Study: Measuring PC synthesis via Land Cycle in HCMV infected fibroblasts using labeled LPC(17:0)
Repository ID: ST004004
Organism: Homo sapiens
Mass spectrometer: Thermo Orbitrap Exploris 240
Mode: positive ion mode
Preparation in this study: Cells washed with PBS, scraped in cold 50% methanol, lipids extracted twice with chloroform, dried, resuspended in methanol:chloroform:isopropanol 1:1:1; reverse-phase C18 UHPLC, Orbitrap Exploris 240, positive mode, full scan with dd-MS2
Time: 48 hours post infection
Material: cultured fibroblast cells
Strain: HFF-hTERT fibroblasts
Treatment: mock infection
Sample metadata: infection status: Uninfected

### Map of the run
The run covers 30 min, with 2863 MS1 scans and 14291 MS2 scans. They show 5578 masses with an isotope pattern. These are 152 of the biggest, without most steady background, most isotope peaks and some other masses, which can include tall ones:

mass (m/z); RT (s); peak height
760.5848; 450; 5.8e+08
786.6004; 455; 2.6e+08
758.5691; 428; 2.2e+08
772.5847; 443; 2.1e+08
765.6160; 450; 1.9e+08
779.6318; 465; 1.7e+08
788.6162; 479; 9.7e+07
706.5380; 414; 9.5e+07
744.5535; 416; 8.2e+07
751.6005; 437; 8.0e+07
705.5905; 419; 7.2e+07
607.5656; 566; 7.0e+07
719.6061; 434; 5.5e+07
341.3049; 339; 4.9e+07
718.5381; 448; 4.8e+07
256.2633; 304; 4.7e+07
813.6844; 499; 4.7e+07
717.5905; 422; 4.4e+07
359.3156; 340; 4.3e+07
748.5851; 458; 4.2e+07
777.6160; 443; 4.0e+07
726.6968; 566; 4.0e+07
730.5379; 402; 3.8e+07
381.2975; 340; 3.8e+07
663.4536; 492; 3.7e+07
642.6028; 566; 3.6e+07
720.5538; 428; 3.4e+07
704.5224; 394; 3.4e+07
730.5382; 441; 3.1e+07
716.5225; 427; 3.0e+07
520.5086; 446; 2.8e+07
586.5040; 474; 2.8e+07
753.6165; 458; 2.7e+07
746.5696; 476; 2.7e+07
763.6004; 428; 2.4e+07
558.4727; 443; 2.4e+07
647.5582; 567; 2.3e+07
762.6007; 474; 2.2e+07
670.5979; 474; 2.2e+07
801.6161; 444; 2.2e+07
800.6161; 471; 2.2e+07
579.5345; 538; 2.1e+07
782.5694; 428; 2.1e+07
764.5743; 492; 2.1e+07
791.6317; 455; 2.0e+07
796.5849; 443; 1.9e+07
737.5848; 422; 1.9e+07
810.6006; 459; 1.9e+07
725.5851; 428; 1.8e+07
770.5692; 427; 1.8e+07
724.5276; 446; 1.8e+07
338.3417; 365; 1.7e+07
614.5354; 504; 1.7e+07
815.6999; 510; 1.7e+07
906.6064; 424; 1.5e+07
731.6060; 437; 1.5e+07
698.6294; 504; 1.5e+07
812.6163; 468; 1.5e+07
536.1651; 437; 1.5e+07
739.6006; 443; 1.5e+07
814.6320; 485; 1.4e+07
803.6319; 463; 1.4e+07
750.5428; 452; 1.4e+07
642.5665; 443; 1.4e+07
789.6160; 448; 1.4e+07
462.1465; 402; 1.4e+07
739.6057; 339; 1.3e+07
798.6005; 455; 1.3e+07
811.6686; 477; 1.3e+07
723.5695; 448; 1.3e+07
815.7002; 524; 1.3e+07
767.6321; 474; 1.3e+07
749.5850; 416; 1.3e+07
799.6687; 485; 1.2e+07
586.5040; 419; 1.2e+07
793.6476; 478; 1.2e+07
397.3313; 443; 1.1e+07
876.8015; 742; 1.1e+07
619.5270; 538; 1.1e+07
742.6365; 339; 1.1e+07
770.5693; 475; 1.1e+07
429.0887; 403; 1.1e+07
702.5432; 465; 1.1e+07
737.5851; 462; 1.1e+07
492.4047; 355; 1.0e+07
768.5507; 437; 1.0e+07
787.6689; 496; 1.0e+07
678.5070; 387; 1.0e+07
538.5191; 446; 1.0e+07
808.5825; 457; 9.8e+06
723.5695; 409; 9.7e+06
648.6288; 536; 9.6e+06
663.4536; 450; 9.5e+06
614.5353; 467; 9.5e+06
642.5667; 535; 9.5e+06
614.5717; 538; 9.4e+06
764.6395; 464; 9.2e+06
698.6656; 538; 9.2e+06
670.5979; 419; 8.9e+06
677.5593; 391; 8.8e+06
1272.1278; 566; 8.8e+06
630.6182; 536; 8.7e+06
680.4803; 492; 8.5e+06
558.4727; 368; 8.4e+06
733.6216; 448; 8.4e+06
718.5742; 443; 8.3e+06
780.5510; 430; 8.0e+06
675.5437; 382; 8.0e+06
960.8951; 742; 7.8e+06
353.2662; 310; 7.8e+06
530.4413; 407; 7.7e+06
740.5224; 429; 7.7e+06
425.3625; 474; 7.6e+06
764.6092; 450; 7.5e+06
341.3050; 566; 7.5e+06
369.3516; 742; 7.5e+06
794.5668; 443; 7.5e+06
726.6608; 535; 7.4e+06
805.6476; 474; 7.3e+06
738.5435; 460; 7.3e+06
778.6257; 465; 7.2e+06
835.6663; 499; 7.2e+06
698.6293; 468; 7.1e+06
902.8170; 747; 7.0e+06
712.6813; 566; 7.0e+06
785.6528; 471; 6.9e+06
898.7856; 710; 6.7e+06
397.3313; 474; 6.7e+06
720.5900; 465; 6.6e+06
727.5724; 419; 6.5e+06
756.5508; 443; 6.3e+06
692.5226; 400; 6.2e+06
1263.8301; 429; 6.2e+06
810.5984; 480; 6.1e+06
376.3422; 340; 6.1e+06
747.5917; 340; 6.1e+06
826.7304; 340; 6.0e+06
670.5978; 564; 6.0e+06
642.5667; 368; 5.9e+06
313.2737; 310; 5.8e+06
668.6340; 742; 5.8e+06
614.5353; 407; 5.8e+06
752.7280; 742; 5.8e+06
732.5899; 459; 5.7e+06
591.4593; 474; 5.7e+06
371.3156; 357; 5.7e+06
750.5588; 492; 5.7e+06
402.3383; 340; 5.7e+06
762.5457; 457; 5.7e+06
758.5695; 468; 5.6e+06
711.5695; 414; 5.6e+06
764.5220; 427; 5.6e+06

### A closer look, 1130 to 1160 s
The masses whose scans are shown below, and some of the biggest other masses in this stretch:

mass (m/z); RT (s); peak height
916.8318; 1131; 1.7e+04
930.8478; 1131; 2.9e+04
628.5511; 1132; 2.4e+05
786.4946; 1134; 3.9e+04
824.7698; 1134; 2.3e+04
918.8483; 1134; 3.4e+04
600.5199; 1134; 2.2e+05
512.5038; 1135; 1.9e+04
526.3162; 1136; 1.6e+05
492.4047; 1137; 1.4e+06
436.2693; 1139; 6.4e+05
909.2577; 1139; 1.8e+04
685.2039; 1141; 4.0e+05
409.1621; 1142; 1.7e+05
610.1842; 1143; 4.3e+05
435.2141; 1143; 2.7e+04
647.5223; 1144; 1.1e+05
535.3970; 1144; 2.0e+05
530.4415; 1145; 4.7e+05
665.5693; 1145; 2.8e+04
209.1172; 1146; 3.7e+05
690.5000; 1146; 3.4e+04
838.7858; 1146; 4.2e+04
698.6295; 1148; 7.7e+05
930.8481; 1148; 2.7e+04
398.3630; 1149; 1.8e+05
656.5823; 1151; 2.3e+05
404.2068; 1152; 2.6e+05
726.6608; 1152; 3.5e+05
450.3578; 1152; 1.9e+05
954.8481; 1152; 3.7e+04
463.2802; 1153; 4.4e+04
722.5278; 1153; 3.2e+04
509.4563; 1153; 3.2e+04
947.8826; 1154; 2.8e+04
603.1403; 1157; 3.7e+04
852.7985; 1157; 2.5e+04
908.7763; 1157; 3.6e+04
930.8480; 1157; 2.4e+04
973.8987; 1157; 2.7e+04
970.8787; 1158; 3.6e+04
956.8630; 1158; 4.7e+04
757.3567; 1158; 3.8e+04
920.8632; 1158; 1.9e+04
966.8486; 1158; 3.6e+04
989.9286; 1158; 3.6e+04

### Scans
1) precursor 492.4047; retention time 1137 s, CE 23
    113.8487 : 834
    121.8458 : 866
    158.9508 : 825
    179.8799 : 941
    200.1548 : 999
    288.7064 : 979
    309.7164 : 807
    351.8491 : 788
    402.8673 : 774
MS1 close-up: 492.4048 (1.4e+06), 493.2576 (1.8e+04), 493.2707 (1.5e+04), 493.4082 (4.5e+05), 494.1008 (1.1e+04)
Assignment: Best ion formula, uncertain: C30H54NO4+. This scan alone may not settle the call. Some main peaks are unassigned, so the spectrum may be mixed.

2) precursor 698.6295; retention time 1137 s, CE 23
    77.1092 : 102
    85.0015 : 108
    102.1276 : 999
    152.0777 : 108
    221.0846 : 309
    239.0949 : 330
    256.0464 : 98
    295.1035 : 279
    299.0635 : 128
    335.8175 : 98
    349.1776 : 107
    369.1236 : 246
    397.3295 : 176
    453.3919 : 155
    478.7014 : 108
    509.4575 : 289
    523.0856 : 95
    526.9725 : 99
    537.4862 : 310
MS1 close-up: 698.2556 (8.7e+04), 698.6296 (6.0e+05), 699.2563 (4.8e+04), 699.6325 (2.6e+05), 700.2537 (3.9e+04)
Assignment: The ion is C42H84NO6+. This scan alone may not settle the call.

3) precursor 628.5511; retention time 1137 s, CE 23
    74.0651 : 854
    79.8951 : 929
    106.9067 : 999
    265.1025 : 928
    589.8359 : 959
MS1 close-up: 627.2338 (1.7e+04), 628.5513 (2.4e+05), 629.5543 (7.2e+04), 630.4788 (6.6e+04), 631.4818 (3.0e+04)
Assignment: The ion is C37H74NO6+. This scan alone may not settle the call. Some main peaks are unassigned, so the spectrum may be mixed.

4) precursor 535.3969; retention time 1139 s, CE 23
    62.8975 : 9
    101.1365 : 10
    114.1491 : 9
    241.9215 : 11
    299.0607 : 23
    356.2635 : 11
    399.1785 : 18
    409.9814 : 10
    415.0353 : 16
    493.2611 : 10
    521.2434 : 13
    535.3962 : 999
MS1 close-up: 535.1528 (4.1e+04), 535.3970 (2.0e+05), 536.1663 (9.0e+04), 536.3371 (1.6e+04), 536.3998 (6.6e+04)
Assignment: Best ion formula, uncertain: C30H56NaO6+. Another ion of the same compound would help confirm this.

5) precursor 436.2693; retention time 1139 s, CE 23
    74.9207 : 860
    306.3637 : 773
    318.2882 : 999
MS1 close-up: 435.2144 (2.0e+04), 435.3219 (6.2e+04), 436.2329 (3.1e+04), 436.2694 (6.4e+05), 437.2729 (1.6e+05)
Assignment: Best ion formula, uncertain: C24H38NO6+. Some main peaks are unassigned, so the spectrum may be mixed.

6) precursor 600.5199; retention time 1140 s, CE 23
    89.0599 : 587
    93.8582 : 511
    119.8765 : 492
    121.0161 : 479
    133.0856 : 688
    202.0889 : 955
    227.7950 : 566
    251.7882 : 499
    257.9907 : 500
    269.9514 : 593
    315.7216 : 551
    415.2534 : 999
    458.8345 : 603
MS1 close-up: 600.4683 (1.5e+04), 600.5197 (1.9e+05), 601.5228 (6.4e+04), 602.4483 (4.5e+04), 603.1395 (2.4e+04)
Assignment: Best ion formula, uncertain: C35H70NO6+. The call may need more than this one scan. Some main peaks are unassigned, so the spectrum may be mixed.

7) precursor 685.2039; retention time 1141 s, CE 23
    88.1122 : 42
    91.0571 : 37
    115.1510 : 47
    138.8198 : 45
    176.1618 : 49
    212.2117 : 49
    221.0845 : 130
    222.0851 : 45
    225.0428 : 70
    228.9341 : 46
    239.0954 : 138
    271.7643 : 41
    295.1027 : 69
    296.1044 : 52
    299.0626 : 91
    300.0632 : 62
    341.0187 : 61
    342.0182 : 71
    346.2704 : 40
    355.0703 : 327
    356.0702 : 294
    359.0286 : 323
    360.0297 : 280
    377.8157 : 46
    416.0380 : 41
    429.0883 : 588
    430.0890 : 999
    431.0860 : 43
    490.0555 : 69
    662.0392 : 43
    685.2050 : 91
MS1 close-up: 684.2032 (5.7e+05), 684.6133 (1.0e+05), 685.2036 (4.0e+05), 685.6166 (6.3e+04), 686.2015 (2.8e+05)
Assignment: Reads as siloxane background ion. Confidence 0.95.

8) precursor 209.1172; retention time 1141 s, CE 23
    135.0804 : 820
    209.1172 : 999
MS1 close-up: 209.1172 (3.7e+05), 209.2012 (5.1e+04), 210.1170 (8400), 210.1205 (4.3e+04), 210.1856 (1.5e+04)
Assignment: C12H17O3+; most likely C12H16O3 as [M+H]+. No structure assigned. Confidence 0.84.
Assigned peaks: m/z 135.0804 C9H11O+ (C3H6O2 lost) | m/z 209.1172 C12H17O3+ precursor

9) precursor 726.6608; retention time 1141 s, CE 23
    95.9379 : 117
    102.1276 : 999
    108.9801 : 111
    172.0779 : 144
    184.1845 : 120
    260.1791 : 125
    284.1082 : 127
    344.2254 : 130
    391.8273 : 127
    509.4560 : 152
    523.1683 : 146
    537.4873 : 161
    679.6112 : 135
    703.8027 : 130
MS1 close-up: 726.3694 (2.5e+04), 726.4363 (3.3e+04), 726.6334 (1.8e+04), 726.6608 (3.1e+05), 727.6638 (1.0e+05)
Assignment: Best ion formula, uncertain: C44H88NO6+. Confidence 0.88. Likely class: Glycerolipids.
Assigned peaks: m/z 509.4560 C32H61O4+ | m/z 537.4873 C34H65O4+ (C10H23NO2 lost)

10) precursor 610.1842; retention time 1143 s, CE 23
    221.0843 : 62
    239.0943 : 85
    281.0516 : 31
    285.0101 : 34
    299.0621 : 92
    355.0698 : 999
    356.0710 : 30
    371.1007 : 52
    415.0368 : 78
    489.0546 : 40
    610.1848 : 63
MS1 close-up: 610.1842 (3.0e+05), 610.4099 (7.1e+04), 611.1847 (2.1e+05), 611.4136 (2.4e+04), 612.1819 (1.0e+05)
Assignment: Reads as siloxane background ion. Confidence 0.95.

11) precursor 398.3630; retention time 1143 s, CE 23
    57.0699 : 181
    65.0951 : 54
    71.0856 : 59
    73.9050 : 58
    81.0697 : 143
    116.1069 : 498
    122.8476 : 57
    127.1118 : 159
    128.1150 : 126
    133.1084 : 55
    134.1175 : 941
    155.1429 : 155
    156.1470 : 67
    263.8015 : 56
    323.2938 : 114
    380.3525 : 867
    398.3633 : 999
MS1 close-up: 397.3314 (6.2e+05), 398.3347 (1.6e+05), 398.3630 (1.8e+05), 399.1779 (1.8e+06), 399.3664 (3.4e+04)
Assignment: A weak lead: FA 18:1 amide of diisopropanolamine, C24H47NO3, [M+H]+. Confidence 0.60.
Assigned peaks: m/z 57.0699 C4H9+ | m/z 71.0856 C5H11+ | m/z 81.0697 C6H9+ | m/z 116.1069 C6H14NO+ | m/z 127.1118 C8H15O+ | m/z 134.1175 C6H16NO2+ | m/z 155.1429 C10H19O+ | m/z 323.2938 C21H39O2+ (C3H9NO lost) | m/z 380.3525 C24H46NO2+ (H2O lost) | m/z 398.3633 C24H48NO3+ precursor

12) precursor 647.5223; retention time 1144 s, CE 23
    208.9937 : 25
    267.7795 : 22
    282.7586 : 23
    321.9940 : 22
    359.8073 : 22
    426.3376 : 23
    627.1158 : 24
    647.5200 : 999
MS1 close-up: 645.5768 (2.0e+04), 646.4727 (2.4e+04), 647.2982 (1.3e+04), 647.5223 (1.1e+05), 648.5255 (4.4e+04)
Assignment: The ion is C38H72NaO6+. Another ion of the same compound would help confirm this.

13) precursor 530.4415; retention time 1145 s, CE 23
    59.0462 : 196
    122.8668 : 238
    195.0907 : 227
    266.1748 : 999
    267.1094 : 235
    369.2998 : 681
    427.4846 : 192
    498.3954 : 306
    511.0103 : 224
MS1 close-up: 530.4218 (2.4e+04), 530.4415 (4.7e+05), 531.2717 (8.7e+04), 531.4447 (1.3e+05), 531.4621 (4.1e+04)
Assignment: The ion is C30H60NO6+. This scan alone may not settle the call. Confidence 0.94.
Assigned peaks: m/z 266.1748 C15H24NO3+ | m/z 369.2998 C22H41O4+ (C8H19NO2 lost)

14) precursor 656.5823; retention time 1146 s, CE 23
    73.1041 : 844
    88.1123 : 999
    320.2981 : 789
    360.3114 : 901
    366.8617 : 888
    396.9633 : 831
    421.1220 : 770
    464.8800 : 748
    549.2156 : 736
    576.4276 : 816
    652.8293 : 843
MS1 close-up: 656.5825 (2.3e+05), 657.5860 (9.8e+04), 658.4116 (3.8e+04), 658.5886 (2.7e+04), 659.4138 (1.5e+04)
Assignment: Best ion formula, uncertain: C39H78NO6+. Some main peaks are unassigned, so the spectrum may be mixed.

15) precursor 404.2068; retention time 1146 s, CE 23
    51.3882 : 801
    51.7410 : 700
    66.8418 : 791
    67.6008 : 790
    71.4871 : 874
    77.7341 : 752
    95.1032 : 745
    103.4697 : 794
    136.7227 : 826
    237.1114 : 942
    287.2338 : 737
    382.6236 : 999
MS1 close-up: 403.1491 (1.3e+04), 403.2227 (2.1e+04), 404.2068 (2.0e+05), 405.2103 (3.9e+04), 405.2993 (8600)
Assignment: Best ion formula, uncertain: C22H30NO6+. Some main peaks are unassigned, so the spectrum may be mixed.

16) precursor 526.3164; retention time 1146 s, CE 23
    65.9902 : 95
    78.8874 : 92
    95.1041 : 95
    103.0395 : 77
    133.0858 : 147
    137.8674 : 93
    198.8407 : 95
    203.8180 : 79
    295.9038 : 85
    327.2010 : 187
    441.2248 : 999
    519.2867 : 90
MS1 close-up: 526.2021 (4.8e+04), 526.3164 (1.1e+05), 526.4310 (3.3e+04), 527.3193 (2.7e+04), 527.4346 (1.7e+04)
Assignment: Best ion formula, uncertain: C31H44NO6+. The call may need more than this one scan.

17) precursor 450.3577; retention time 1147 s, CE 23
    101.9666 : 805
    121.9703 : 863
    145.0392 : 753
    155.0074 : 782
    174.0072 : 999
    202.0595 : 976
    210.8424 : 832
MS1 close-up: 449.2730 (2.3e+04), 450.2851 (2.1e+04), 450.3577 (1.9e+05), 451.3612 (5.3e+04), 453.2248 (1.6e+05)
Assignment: Best ion formula, uncertain: C27H48NO4+. This scan alone may not settle the call. Some main peaks are unassigned, so the spectrum may be mixed.

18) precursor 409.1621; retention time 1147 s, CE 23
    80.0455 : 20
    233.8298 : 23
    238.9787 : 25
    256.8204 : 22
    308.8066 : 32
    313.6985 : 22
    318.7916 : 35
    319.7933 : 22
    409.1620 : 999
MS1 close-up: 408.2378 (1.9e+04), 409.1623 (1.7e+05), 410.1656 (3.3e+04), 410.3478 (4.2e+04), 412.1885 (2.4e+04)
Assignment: Best ion formula, uncertain: C22H26NaO6+. Another ion of the same compound would help confirm this.

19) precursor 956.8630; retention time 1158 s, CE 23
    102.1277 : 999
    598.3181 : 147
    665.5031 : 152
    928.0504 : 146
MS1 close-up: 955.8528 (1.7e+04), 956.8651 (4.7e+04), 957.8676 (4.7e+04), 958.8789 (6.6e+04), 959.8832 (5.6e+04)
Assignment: Best ion formula, uncertain: C61H114NO6+. Confidence 0.79. Likely class: Glycerolipids.

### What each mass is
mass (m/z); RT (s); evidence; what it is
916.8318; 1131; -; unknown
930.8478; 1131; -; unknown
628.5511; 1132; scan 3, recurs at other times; probably C37H74NO6+ (the spectrum may be mixed) (perhaps background, or a peak's tail)
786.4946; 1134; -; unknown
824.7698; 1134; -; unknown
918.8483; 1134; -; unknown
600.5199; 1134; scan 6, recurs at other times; tentatively C35H70NO6+ (the spectrum may be mixed) (perhaps background, or a peak's tail)
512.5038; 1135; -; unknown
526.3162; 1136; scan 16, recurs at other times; tentatively C31H44NO6+ (perhaps background, or a peak's tail)
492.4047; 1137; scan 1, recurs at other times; tentatively C30H54NO4+ (the spectrum may be mixed) (perhaps background, or a peak's tail)
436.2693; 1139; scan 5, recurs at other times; tentatively C24H38NO6+ (the spectrum may be mixed) (perhaps background, or a peak's tail)
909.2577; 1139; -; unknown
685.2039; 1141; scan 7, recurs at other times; probably a siloxane background ion (perhaps background, or a peak's tail)
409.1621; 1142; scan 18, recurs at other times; tentatively C22H26NaO6+ (perhaps background, or a peak's tail)
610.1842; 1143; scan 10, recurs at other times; probably a siloxane background ion (perhaps background, or a peak's tail)
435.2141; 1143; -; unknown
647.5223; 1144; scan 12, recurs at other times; probably C38H72NaO6+ (perhaps background, or a peak's tail)
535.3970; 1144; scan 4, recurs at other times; tentatively C30H56NaO6+ (perhaps background, or a peak's tail)
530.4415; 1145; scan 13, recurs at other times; probably C30H60NO6+ (perhaps background, or a peak's tail)
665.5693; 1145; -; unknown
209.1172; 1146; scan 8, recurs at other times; probably C12H16O3 [M+H]+ (perhaps background, or a peak's tail)
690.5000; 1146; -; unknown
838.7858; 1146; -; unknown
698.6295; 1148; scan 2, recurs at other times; probably C42H84NO6+ (perhaps background, or a peak's tail)
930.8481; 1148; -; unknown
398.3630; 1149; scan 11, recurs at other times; tentatively FA 18:1 amide of diisopropanolamine, C24H47NO3 [M+H]+, usually a lab contaminant (perhaps background, or a peak's tail)
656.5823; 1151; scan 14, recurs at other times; tentatively C39H78NO6+ (the spectrum may be mixed) (perhaps background, or a peak's tail)
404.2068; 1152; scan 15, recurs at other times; tentatively C22H30NO6+ (the spectrum may be mixed) (perhaps background, or a peak's tail)
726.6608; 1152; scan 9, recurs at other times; tentatively C44H88NO6+ (perhaps background, or a peak's tail)
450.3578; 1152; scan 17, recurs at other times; tentatively C27H48NO4+ (the spectrum may be mixed) (perhaps background, or a peak's tail)
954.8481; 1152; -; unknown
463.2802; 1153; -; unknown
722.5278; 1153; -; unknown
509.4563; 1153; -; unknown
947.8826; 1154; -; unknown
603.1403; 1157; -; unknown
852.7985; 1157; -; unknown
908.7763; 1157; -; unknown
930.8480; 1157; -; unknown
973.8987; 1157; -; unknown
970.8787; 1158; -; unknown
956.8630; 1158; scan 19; tentatively C61H114NO6+
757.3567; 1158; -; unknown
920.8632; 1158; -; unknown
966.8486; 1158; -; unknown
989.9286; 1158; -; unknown